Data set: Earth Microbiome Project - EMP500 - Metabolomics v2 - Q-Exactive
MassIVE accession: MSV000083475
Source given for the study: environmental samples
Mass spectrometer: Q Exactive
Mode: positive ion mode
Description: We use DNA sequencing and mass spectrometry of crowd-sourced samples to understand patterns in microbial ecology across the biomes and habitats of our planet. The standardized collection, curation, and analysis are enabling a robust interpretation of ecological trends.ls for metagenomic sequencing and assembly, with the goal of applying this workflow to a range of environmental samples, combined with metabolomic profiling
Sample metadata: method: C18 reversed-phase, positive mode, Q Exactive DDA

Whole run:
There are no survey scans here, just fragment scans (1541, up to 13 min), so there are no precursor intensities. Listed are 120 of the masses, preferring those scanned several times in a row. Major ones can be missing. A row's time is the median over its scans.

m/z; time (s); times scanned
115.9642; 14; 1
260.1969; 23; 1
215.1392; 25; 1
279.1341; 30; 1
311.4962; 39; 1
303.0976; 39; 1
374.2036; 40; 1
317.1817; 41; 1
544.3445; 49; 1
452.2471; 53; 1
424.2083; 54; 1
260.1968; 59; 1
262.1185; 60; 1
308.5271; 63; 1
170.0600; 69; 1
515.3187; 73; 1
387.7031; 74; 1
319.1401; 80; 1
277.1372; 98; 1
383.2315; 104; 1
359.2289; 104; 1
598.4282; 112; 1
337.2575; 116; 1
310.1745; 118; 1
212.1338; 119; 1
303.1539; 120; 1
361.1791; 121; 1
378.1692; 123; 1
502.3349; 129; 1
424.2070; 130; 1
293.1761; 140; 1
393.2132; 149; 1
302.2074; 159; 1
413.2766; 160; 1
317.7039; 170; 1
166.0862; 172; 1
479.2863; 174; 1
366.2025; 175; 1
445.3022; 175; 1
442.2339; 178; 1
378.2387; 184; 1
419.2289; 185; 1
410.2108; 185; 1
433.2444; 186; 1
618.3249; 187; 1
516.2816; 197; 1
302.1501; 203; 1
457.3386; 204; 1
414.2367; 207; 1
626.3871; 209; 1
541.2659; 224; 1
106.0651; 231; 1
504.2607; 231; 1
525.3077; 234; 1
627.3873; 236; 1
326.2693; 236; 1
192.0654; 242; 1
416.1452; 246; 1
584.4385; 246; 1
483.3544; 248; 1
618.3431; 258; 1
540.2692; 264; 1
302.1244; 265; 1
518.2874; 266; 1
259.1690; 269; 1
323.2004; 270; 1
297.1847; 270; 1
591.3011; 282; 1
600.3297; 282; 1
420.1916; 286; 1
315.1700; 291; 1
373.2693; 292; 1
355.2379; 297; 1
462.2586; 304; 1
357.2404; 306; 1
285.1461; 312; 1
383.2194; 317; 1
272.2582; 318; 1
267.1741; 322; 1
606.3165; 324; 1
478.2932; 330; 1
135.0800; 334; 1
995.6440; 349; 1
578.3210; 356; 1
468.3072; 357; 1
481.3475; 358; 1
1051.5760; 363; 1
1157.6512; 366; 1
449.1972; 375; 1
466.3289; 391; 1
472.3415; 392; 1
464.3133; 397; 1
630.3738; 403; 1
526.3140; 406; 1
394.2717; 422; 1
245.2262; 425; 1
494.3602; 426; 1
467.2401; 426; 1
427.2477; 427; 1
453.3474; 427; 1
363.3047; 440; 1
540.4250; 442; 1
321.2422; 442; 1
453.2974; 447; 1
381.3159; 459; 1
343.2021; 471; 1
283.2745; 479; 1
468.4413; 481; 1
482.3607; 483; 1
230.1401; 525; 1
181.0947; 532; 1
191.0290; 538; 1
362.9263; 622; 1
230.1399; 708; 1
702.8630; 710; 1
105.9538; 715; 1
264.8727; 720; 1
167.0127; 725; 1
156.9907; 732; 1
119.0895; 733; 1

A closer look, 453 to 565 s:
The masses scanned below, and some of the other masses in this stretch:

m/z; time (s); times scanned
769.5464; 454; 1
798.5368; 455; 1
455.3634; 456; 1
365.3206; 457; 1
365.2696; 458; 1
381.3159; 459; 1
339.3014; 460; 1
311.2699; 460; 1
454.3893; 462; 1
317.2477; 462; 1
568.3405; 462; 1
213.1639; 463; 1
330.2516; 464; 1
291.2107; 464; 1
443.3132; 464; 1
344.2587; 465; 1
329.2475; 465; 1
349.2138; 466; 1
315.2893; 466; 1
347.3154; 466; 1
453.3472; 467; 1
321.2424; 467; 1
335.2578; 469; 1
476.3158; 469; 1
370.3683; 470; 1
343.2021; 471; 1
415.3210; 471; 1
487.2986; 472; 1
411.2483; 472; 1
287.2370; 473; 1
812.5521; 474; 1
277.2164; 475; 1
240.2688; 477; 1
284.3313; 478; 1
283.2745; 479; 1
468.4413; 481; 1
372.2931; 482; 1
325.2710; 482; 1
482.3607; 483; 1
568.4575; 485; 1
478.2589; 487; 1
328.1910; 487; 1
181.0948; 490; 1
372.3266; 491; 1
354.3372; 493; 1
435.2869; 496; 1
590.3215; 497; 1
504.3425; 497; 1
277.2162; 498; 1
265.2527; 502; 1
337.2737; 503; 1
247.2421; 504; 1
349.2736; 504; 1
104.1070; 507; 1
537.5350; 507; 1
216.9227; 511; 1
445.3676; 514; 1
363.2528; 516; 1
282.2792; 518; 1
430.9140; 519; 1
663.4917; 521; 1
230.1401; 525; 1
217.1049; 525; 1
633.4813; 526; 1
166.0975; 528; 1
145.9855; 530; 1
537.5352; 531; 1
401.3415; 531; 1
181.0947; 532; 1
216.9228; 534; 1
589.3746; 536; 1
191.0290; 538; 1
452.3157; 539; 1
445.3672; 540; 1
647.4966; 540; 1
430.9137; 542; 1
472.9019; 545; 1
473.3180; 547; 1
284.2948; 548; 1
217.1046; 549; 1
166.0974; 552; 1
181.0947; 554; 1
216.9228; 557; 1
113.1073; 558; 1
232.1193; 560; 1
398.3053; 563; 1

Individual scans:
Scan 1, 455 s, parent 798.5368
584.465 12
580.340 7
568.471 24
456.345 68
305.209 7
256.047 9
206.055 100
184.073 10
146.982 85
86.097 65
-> Fragments with one fitting formula: 86.097 C5H12N+.

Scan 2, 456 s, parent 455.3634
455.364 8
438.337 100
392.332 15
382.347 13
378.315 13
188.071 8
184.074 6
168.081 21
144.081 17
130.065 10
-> Ion C29H47N2O2+, likely [M+H]+ of C29H46N2O2; structure open. (p = 0.94).
Structure candidates for C29H46N2O2 [M+H]+, most likely first:
  CCCCCCCCCCCCCCCCCC1NC(C(=O)O)Cc2c1[nH]c1ccccc21 (in silico): 0.20
  not listed: 0.80
Annotated peaks:
  130.065 = C9H8N+
  144.081 = C10H10N+
  168.081 = C12H10N+
  188.071 = C11H10NO2+
  378.315 = C27H40N+ loss of C2H7NO2
  382.347 = C27H44N+ loss of C2H3NO2
  392.332 = C28H42N+ loss of CH5NO2
  438.337 = C29H44NO2+ loss of NH3
  455.364 = C29H47N2O2+ (precursor)

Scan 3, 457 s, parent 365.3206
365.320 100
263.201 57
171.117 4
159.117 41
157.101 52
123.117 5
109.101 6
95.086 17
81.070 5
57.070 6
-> Best ion formula, uncertain: C27H41+. (p = 0.78).
Annotated peaks:
  57.070 = C4H9+
  81.070 = C6H9+
  95.086 = C7H11+
  109.101 = C8H13+
  123.117 = C9H15+
  157.101 = C12H13+
  159.117 = C12H15+
  171.117 = C13H15+ loss of C14H26
  365.320 = C27H41+ (precursor)

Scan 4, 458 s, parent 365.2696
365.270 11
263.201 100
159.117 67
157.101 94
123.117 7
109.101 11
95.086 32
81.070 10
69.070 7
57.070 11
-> Ion C22H37O4+, likely [M+H]+ of C22H36O4; structure open. (p = 0.78).
Annotated peaks:
  57.070 = C4H9+
  69.070 = C5H9+
  81.070 = C6H9+
  95.086 = C7H11+
  109.101 = C8H13+
  123.117 = C9H15+
  157.101 = C12H13+
  159.117 = C12H15+
  263.201 = C17H27O2+ loss of C5H10O2
  365.270 = C22H37O4+ (precursor)

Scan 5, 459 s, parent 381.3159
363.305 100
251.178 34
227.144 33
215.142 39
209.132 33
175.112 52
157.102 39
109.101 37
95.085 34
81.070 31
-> The ion is C27H41O+. (p = 0.93). Class: Steroids and steroid derivatives. A better scan would help confirm this.
Structure candidates for C27H44O3 [M+H-2H2O]+, most likely first:
  Calcitriol, C=C1C(=CC=C2CCCC3(C)C2CCC3C(C)CCCC(C)(C)O)CC(O)CC1O: 0.07
  CC(CCCC(C)(C)O)C1CCC2C3=CC=C4CC(O)CC(O)C4(C)C3CCC21C: 0.05
  DHCEO, CC(C)CCCC(C)C1CCC2C3=CC(=O)C4(O)CC(O)CCC4(C)C3CCC21C: 0.03
  not listed: 0.85
Annotated peaks:
  81.070 = C6H9+
  95.085 = C7H11+
  109.101 = C8H13+
  157.102 = C12H13+
  175.112 = C12H15O+
  209.132 = C16H17+ loss of C11H24O
  215.142 = C15H19O+ loss of C12H22
  363.305 = C27H39+ loss of H2O

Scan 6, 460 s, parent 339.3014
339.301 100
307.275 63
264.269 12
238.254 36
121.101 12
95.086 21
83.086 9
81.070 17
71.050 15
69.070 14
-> Precursor loses CH4O to 307.275, C2H5NO2 to 264.269. Fragments with one fitting formula: 121.101 C9H13+, 95.086 C7H11+, 83.086 C6H11+, 81.070 C6H9+, 71.050 C4H7O+, 69.070 C5H9+.

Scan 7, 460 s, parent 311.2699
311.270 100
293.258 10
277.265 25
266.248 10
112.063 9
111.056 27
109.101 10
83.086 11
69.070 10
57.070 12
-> Precursor loses H2O to 293.258, CH3NO to 266.248. Fragments with one fitting formula: 111.056 C5H7N2O+, 109.101 C8H13+, 83.086 C6H11+, 69.070 C5H9+, 57.070 C4H9+.

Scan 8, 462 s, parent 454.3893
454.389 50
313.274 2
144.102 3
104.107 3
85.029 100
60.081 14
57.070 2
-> Lipid: CAR 20:1 (C27H51NO4, [M+H]+).
Annotated peaks:
  60.081 = C3H10N+
  85.029 = C4H5O2+
  454.389 = C27H52NO4+ (precursor)

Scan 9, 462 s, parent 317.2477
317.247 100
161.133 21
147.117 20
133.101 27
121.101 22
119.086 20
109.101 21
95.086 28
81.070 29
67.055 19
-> Level 3: related to FA 22:5, with -CH2 (-14.0157 Da). 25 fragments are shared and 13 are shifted. Likely C21H32O2, observed as [M+H]+. Most simply one CH2 fewer (demethylated form or lower homolog), position undetermined.
Annotated peaks:
  67.055 = C5H7+
  81.070 = C6H9+
  95.086 = C7H11+
  109.101 = C8H13+
  119.086 = C9H11+ loss of C12H22O2
  121.101 = C9H13+ loss of C12H20O2
  133.101 = C10H13+ loss of C11H20O2
  147.117 = C11H15+ loss of C10H18O2
  161.133 = C12H17+ loss of C9H16O2
  317.247 = C21H33O2+ (precursor)

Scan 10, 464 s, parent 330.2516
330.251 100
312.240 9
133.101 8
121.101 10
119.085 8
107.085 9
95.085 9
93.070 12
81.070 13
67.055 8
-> The ion is C22H33O2+. The selected precursor is its M+1 isotope peak. (p = 0.98)

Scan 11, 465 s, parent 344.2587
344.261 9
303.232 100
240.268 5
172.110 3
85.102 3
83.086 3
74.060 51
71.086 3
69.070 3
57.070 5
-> Best ion formula, uncertain: C22H34NO2+. (p = 0.86).
Annotated peaks:
  57.070 = C4H9+
  74.060 = C3H8NO+
  303.232 = C20H31O2+ loss of C2H3N
  344.261 = C22H34NO2+ (precursor)

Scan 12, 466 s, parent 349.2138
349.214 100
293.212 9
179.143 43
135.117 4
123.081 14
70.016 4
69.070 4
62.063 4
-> Best ion formula, uncertain: C22H30NaO2+. Another ion of the same compound would help confirm this. (p = 0.86).
Annotated peaks:
  69.070 = C5H9+
  123.081 = C8H11O+
  135.117 = C10H15+
  179.143 = C12H19O+ loss of C10H11NaO
  349.214 = C22H30NaO2+ (precursor)

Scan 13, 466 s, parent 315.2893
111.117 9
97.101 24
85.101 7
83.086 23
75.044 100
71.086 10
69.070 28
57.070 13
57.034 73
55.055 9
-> Probably MG O-16:1, C19H38O3, as [M+H]+. (p = 0.75).
Annotated peaks:
  55.055 = C4H7+
  57.034 = C3H5O+
  57.070 = C4H9+
  69.070 = C5H9+
  71.086 = C5H11+
  75.044 = C3H7O2+
  83.086 = C6H11+
  85.101 = C6H13+
  97.101 = C7H13+
  111.117 = C8H15+

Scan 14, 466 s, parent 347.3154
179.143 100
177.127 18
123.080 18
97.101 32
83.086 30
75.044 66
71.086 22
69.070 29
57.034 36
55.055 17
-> Best ion formula, uncertain: C20H43O4+. (p = 0.59).
Annotated peaks:
  55.055 = C4H7+
  57.034 = C3H5O+
  69.070 = C5H9+
  71.086 = C5H11+
  75.044 = C3H7O2+
  83.086 = C6H11+
  97.101 = C7H13+
  123.080 = C8H11O+
  179.143 = C12H19O+

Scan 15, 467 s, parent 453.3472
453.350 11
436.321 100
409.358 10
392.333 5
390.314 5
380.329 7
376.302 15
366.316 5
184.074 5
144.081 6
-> The ion is C29H45N2O2+. (p = 0.92).
Annotated peaks:
  144.081 = C10H10N+
  366.316 = C26H40N+ loss of C3H5NO2
  390.314 = C28H40N+ loss of CH5NO2
  409.358 = C28H45N2+ loss of CO2
  436.321 = C29H42NO2+ loss of NH3
  453.350 = C29H45N2O2+ (precursor)

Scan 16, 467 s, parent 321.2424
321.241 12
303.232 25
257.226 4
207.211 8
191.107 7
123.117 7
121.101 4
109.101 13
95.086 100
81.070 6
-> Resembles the [M+H-H2O]+ spectrum of FA 20:2;O (m/z 307.2632); the precursor differs by +O -H2. 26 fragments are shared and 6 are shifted. That gives C20H33O3+. Treat the relationship as a lead only.
Annotated peaks:
  81.070 = C6H9+
  95.086 = C7H11+
  109.101 = C8H13+
  121.101 = C9H13+
  123.117 = C9H15+ loss of C11H18O3
  191.107 = C12H15O2+ loss of C8H18O
  303.232 = C20H31O2+ loss of H2O
  321.241 = C20H33O3+ (precursor)

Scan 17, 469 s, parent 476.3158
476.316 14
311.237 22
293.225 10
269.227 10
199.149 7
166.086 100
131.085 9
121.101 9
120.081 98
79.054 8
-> A weak lead: FA 22:6 amide of phenylalanine, C31H41NO3, [M+H]+. (p = 0.70).
Annotated peaks:
  79.054 = C6H7+
  120.081 = C8H10N+
  121.101 = C9H13+
  131.085 = C10H11+
  166.086 = C9H12NO2+
  199.149 = C15H19+
  269.227 = C20H29+
  293.225 = C22H29+ loss of C9H13NO3
  311.237 = C22H31O+ loss of C9H11NO2
  476.316 = C31H42NO3+ (precursor)

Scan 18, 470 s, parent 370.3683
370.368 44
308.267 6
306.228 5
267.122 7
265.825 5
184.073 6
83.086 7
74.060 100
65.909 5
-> Best ion formula, uncertain: C23H48NO2+. (p = 0.71).
Annotated peaks:
  74.060 = C3H8NO+
  83.086 = C6H11+
  370.368 = C23H48NO2+ (precursor)

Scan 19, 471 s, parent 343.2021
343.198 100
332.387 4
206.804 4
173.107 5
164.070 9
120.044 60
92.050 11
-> Ranked ion formulas (unconfirmed): C20H27N2O3+ 0.68. The first would be C20H26N2O3 as [M+H]+. If C20H27N2O3+: peaks explained: 173.107 C11H13N2+, 164.070 C9H10NO2+, 120.044 C7H6NO+, 92.050 C6H6N+.

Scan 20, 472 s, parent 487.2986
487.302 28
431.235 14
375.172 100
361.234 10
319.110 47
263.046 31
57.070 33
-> [M+H]+ of C29H43O4P; best candidate, uncertain: CC(C)(C)c1cc2c(c(C(C)(C)C)c1)OP(=O)(O)Oc1c(cc(C(C)(C)C)cc1C(C)(C)C)C2. (p = 0.53). Class: Organic phosphoric acids and derivatives.
Structure candidates for C29H43O4P [M+H]+, most likely first:
  CC(C)(C)c1cc2c(c(C(C)(C)C)c1)OP(=O)(O)Oc1c(cc(C(C)(C)C)cc1C(C)(C)C)C2: 0.53
  CC(C)(C)c1ccc2c(C(C)(C)C)c1Cc1c(C(C)(C)C)ccc(c1C(C)(C)C)OP(=O)(O)O2: 0.04
  COP1(=O)Oc2c(cc(C(C)(C)C)cc2C(C)(C)C)-c2cc(C(C)(C)C)cc(C(C)(C)C)c2O1: 0.04
  CC(C)(C)c1cc2c(c(C(C)(C)C)c1)Cc1c(cc(C(C)(C)C)cc1C(C)(C)C)OP(=O)(O)O2: 0.04
  not listed: 0.35
Annotated peaks:
  57.070 = C4H9+
  263.046 = C13H12O4P+
  319.110 = C17H20O4P+ loss of C12H24
  375.172 = C21H28O4P+ loss of C8H16
  431.235 = C25H36O4P+ loss of C4H8
  487.302 = C29H44O4P+ (precursor)

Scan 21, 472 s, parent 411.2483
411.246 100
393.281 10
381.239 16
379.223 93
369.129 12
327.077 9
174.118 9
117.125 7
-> Precursor loses CH2O to 381.239, CH4O to 379.223.

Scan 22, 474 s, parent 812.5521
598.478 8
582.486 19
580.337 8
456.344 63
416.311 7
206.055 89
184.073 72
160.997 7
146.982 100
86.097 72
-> Fragments with one fitting formula: 86.097 C5H12N+.

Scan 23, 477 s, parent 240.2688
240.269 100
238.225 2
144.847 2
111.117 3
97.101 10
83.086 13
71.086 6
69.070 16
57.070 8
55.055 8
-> The ion is C16H34N+. (p = 1.00).
Annotated peaks:
  55.055 = C4H7+ loss of C12H27N
  57.070 = C4H9+ loss of C12H25N
  69.070 = C5H9+ loss of C11H25N
  71.086 = C5H11+ loss of C11H23N
  83.086 = C6H11+ loss of C10H23N
  97.101 = C7H13+ loss of C9H21N
  111.117 = C8H15+ loss of C8H19N
  240.269 = C16H34N+ (precursor)

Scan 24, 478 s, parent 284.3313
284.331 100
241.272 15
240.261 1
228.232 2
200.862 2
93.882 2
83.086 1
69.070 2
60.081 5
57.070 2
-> Best ion formula, uncertain: C19H42N+.

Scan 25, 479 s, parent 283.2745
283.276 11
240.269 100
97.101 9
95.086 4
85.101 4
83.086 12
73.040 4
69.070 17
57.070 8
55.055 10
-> Ion C17H35N2O+, likely [M+H]+ of C17H34N2O; structure open. (p = 0.81).
Annotated peaks:
  55.055 = C4H7+
  57.070 = C4H9+
  69.070 = C5H9+
  73.040 = C2H5N2O+
  83.086 = C6H11+
  97.101 = C7H13+ loss of C10H22N2O
  240.269 = C16H34N+ loss of HNCO
  283.276 = C17H35N2O+ (precursor)

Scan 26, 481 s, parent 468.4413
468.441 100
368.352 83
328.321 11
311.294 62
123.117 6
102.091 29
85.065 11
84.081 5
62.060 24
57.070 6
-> Likely CCCCCCCCCCCCCCCCCC(=O)OCCN1C(C)(C)CC(O)CC1(C)C or a close isomer (C29H57NO3, [M+H]+). (p = 0.72). Class: Fatty Acyls.
Annotated peaks:
  57.070 = C4H9+
  62.060 = C2H8NO+
  84.081 = C5H10N+
  85.065 = C5H9O+
  102.091 = C5H12NO+
  123.117 = C9H15+
  311.294 = C20H39O2+ loss of C9H19NO
  328.321 = C20H42NO2+ loss of C9H16O
  368.352 = C23H46NO2+ loss of C6H12O
  468.441 = C29H58NO3+ (precursor)

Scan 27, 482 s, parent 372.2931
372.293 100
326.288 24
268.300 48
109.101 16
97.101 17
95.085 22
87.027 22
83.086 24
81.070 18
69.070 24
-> Ion C21H42NO2S+, likely [M+H]+ of C21H41NO2S; structure open. (p = 0.90). Class: Carboxylic acids and derivatives.
Structure candidates for C21H41NO2S [M+H]+, most likely first:
  CCCCCCCCCCCCCCCCCC1NC(C(=O)O)CS1 (in silico): 0.20
  not listed: 0.80
Annotated peaks:
  69.070 = C5H9+
  81.070 = C6H9+
  83.086 = C6H11+
  87.027 = C4H7S+
  95.085 = C7H11+
  97.101 = C7H13+
  109.101 = C8H13+
  268.300 = C18H38N+ loss of C3H4O2S
  326.288 = C20H40NS+ loss of CH2O2
  372.293 = C21H42NO2S+ (precursor)

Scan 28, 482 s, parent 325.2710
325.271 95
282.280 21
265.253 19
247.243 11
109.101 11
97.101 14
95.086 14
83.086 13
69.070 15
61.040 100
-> Fragments with one fitting formula: 109.101 C8H13+, 97.101 C7H13+, 95.086 C7H11+, 83.086 C6H11+, 69.070 C5H9+.

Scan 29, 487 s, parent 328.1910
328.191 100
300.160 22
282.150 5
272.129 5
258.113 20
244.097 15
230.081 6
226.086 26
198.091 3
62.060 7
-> Best ion formula, uncertain: C20H26NO3+. (p = 0.78).
Annotated peaks:
  62.060 = C2H8NO+
  198.091 = C13H12NO+ loss of C7H14O2
  226.086 = C14H12NO2+ loss of C6H14O
  230.081 = C13H12NO3+ loss of C7H14
  244.097 = C14H14NO3+ loss of C6H12
  258.113 = C15H16NO3+ loss of C5H10
  282.150 = C18H20NO2+ loss of C2H6O
  300.160 = C18H22NO3+ loss of C2H4
  328.191 = C20H26NO3+ (precursor)

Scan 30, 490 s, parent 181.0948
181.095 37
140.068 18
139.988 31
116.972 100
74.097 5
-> Best ion formula, uncertain: C7H14N2NaO2+. Much of the strong signal is not assigned to this ion.

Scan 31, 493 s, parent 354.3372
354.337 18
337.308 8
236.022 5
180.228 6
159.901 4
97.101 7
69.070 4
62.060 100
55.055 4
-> Lipid: NAE 20:1 (C22H43NO2, [M+H]+).
Annotated peaks:
  55.055 = C4H7+
  62.060 = C2H8NO+
  69.070 = C5H9+
  97.101 = C7H13+
  354.337 = C22H44NO2+ (precursor)

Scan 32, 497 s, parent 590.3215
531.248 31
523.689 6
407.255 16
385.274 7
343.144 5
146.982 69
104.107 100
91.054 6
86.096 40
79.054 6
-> A weak lead: LPC 22:6, C30H50NO7P, [M+Na]+. (p = 0.67).
Annotated peaks:
  79.054 = C6H7+
  86.096 = C5H12N+
  91.054 = C7H7+
  104.107 = C5H14NO+
  146.982 = C2H5NaO4P+
  343.144 = C18H25NaO3P+
  385.274 = C25H37O3+
  531.248 = C27H41NaO7P+ loss of C3H9N

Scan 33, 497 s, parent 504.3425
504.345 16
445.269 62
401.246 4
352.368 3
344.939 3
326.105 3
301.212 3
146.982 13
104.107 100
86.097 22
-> A weak lead: LPC O-16:0, C24H52NO6P, [M+Na]+. (p = 0.64).
Annotated peaks:
  86.097 = C5H12N+
  104.107 = C5H14NO+
  146.982 = C2H5NaO4P+
  445.269 = C21H43NaO6P+ loss of C3H9N
  504.345 = C24H52NNaO6P+ (precursor)

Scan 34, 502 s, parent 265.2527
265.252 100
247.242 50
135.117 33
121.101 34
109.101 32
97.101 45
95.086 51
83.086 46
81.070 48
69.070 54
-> [M+H-H2O]+ of FA 18:1, C18H34O2; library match, given at the level the spectrum supports. The chain is known only by its carbons and double bonds. Class: fatty acid.
Annotated peaks:
  69.070 = C5H9+ loss of C13H24O
  81.070 = C6H9+ loss of C12H24O
  83.086 = C6H11+ loss of C12H22O
  95.086 = C7H11+ loss of C11H22O
  97.101 = C7H13+ loss of C11H20O
  109.101 = C8H13+ loss of C10H20O
  121.101 = C9H13+ loss of C9H20O
  135.117 = C10H15+ loss of C8H18O
  247.242 = C18H31+ loss of H2O
  265.252 = C18H33O+ (precursor)

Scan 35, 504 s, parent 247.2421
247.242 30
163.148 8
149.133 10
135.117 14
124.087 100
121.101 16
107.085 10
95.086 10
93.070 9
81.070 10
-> Comes out with scan 34, and together they fit one molecule, C18H34O2, as [M+H-H2O]+ there and [M+H-2H2O]+ here. So this ion is probably C18H31+.

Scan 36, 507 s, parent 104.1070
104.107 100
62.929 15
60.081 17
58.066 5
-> [M]+ of C5H14NO; best candidate, uncertain: Choline, C[N+](C)(C)CCO. (p = 0.62). Class: Organonitrogen compounds.
Structure candidates for C5H14NO [M]+, most likely first:
  Choline, C[N+](C)(C)CCO: 0.62
  not listed: 0.38
Annotated peaks:
  58.066 = C3H8N+ loss of C2H6O
  60.081 = C3H10N+ loss of C2H4O
  104.107 = C5H14NO+ (precursor)

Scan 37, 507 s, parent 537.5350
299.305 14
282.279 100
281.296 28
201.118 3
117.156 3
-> Likely N-[2-(hexadecanoylamino)ethyl]hexadecanamide, CCCCCCCCCCCCCCCC(=O)NCCNC(=O)CCCCCCCCCCCCCCC or a close isomer (C34H68N2O2, [M+H]+). (p = 0.73). Class: Fatty Acyls.
Annotated peaks:
  281.296 = C18H37N2+
  282.279 = C18H36NO+
  299.305 = C18H39N2O+

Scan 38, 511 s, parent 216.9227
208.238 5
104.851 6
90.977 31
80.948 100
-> Likely inorganic or metal-containing ion. (p = 0.65)

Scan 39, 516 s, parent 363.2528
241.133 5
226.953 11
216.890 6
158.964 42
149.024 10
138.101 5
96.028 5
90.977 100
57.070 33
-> The ion is C22H35O4+. A better scan would help confirm this. Much of the strong signal is not assigned to this ion.

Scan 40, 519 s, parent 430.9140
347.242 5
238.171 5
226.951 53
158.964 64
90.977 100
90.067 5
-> Likely salt cluster ion. (p = 0.84)

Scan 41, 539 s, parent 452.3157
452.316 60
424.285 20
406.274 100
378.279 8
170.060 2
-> The ion is C29H42NO3+. (p = 0.98).
Annotated peaks:
  378.279 = C26H36NO+ loss of C3H6O2
  406.274 = C27H36NO2+ loss of C2H6O
  424.285 = C27H38NO3+ loss of C2H4
  452.316 = C29H42NO3+ (precursor)

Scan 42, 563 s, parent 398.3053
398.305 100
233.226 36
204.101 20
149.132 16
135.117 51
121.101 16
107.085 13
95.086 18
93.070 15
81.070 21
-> The ion is C26H40NO2+. (p = 0.94).
Annotated peaks:
  81.070 = C6H9+
  93.070 = C7H9+
  95.086 = C7H11+
  107.085 = C8H11+
  121.101 = C9H13+
  135.117 = C10H15+
  149.132 = C11H17+
  204.101 = C12H14NO2+ loss of C14H26
  233.226 = C17H29+ loss of C9H11NO2
  398.305 = C26H40NO2+ (precursor)

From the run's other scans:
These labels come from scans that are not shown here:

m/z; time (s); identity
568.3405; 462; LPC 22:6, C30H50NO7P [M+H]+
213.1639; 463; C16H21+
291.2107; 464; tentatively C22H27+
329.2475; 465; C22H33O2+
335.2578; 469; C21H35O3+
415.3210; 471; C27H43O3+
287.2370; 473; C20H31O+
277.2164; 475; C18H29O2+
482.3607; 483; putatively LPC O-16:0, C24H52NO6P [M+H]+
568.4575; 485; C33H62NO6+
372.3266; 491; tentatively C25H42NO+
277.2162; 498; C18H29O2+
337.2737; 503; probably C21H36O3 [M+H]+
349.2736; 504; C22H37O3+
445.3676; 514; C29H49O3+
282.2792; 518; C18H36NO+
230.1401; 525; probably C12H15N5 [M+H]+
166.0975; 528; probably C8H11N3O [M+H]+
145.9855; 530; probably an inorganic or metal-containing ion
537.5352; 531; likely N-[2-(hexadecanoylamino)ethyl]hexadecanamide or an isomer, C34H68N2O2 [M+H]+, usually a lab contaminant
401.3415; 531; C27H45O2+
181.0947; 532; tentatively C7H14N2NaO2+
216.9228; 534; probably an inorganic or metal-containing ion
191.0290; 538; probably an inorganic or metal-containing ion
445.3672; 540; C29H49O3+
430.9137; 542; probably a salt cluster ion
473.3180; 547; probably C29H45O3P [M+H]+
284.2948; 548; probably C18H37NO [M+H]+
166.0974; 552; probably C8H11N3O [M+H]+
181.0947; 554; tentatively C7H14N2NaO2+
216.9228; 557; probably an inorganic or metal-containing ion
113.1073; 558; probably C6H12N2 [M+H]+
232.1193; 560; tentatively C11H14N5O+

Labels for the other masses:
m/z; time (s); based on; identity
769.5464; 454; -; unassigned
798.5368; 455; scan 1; unassigned
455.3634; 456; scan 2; probably C29H46N2O2 [M+H]+
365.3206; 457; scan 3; tentatively C27H41+
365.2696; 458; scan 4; probably C22H36O4 [M+H]+
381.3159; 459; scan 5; probably C27H41O+
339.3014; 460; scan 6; unassigned
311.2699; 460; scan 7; unassigned
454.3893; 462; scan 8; CAR 20:1, C27H51NO4 [M+H]+
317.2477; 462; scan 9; probably C21H32O2 [M+H]+
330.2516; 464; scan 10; perhaps an isotope peak of C22H33O2+
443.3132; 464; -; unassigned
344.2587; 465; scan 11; tentatively C22H34NO2+
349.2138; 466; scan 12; tentatively C22H30NaO2+
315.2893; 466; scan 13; likely MG O-16:1, C19H38O3 [M+H]+
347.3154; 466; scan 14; tentatively C20H43O4+
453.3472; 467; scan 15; C29H45N2O2+
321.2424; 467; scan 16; C20H33O3+
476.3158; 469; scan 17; tentatively FA 22:6 amide of phenylalanine, C31H41NO3 [M+H]+
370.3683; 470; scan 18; tentatively C23H48NO2+
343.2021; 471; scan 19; unassigned
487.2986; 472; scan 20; tentatively CC(C)(C)c1cc2c(c(C(C)(C)C)c1)OP(=O)(O)Oc1c(cc(C(C)(C)C)cc1C(C)(C)C)C2, C29H43O4P [M+H]+, usually a lab contaminant
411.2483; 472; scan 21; unassigned
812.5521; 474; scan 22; unassigned
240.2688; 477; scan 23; C16H34N+
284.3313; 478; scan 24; tentatively C19H42N+
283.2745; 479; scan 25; probably C17H34N2O [M+H]+
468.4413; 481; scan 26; likely CCCCCCCCCCCCCCCCCC(=O)OCCN1C(C)(C)CC(O)CC1(C)C or an isomer, C29H57NO3 [M+H]+, usually a lab contaminant
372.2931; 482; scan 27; probably C21H41NO2S [M+H]+
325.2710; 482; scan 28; unassigned
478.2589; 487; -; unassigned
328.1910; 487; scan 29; tentatively C20H26NO3+
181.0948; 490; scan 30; tentatively C7H14N2NaO2+ (the spectrum may be mixed)
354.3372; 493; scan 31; NAE 20:1, C22H43NO2 [M+H]+
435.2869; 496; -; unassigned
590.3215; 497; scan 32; tentatively LPC 22:6, C30H50NO7P [M+Na]+
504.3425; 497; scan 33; tentatively LPC O-16:0, C24H52NO6P [M+Na]+
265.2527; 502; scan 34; putatively FA 18:1, C18H34O2 [M+H-H2O]+
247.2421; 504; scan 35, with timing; probably [M+H-2H2O]+ of the molecule that gives 265.2527 (putatively FA 18:1)
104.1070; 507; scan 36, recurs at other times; tentatively Choline, C5H14NO [M]+ (perhaps background, or a peak's tail)
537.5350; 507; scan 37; likely N-[2-(hexadecanoylamino)ethyl]hexadecanamide or an isomer, C34H68N2O2 [M+H]+, usually a lab contaminant
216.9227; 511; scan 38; probably an inorganic or metal-containing ion
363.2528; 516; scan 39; probably C22H35O4+ (the spectrum may be mixed)
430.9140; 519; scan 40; probably a salt cluster ion
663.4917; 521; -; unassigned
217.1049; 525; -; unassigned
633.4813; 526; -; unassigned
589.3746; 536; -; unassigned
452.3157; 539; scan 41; C29H42NO3+
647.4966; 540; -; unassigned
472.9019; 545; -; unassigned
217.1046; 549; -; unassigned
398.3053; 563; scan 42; C26H40NO2+

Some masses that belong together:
- At 502 s, 2 masses probably come from one molecule, putatively FA 18:1 (C18H34O2): 265.2527 [M+H-H2O]+ and 247.2421 [M+H-2H2O]+.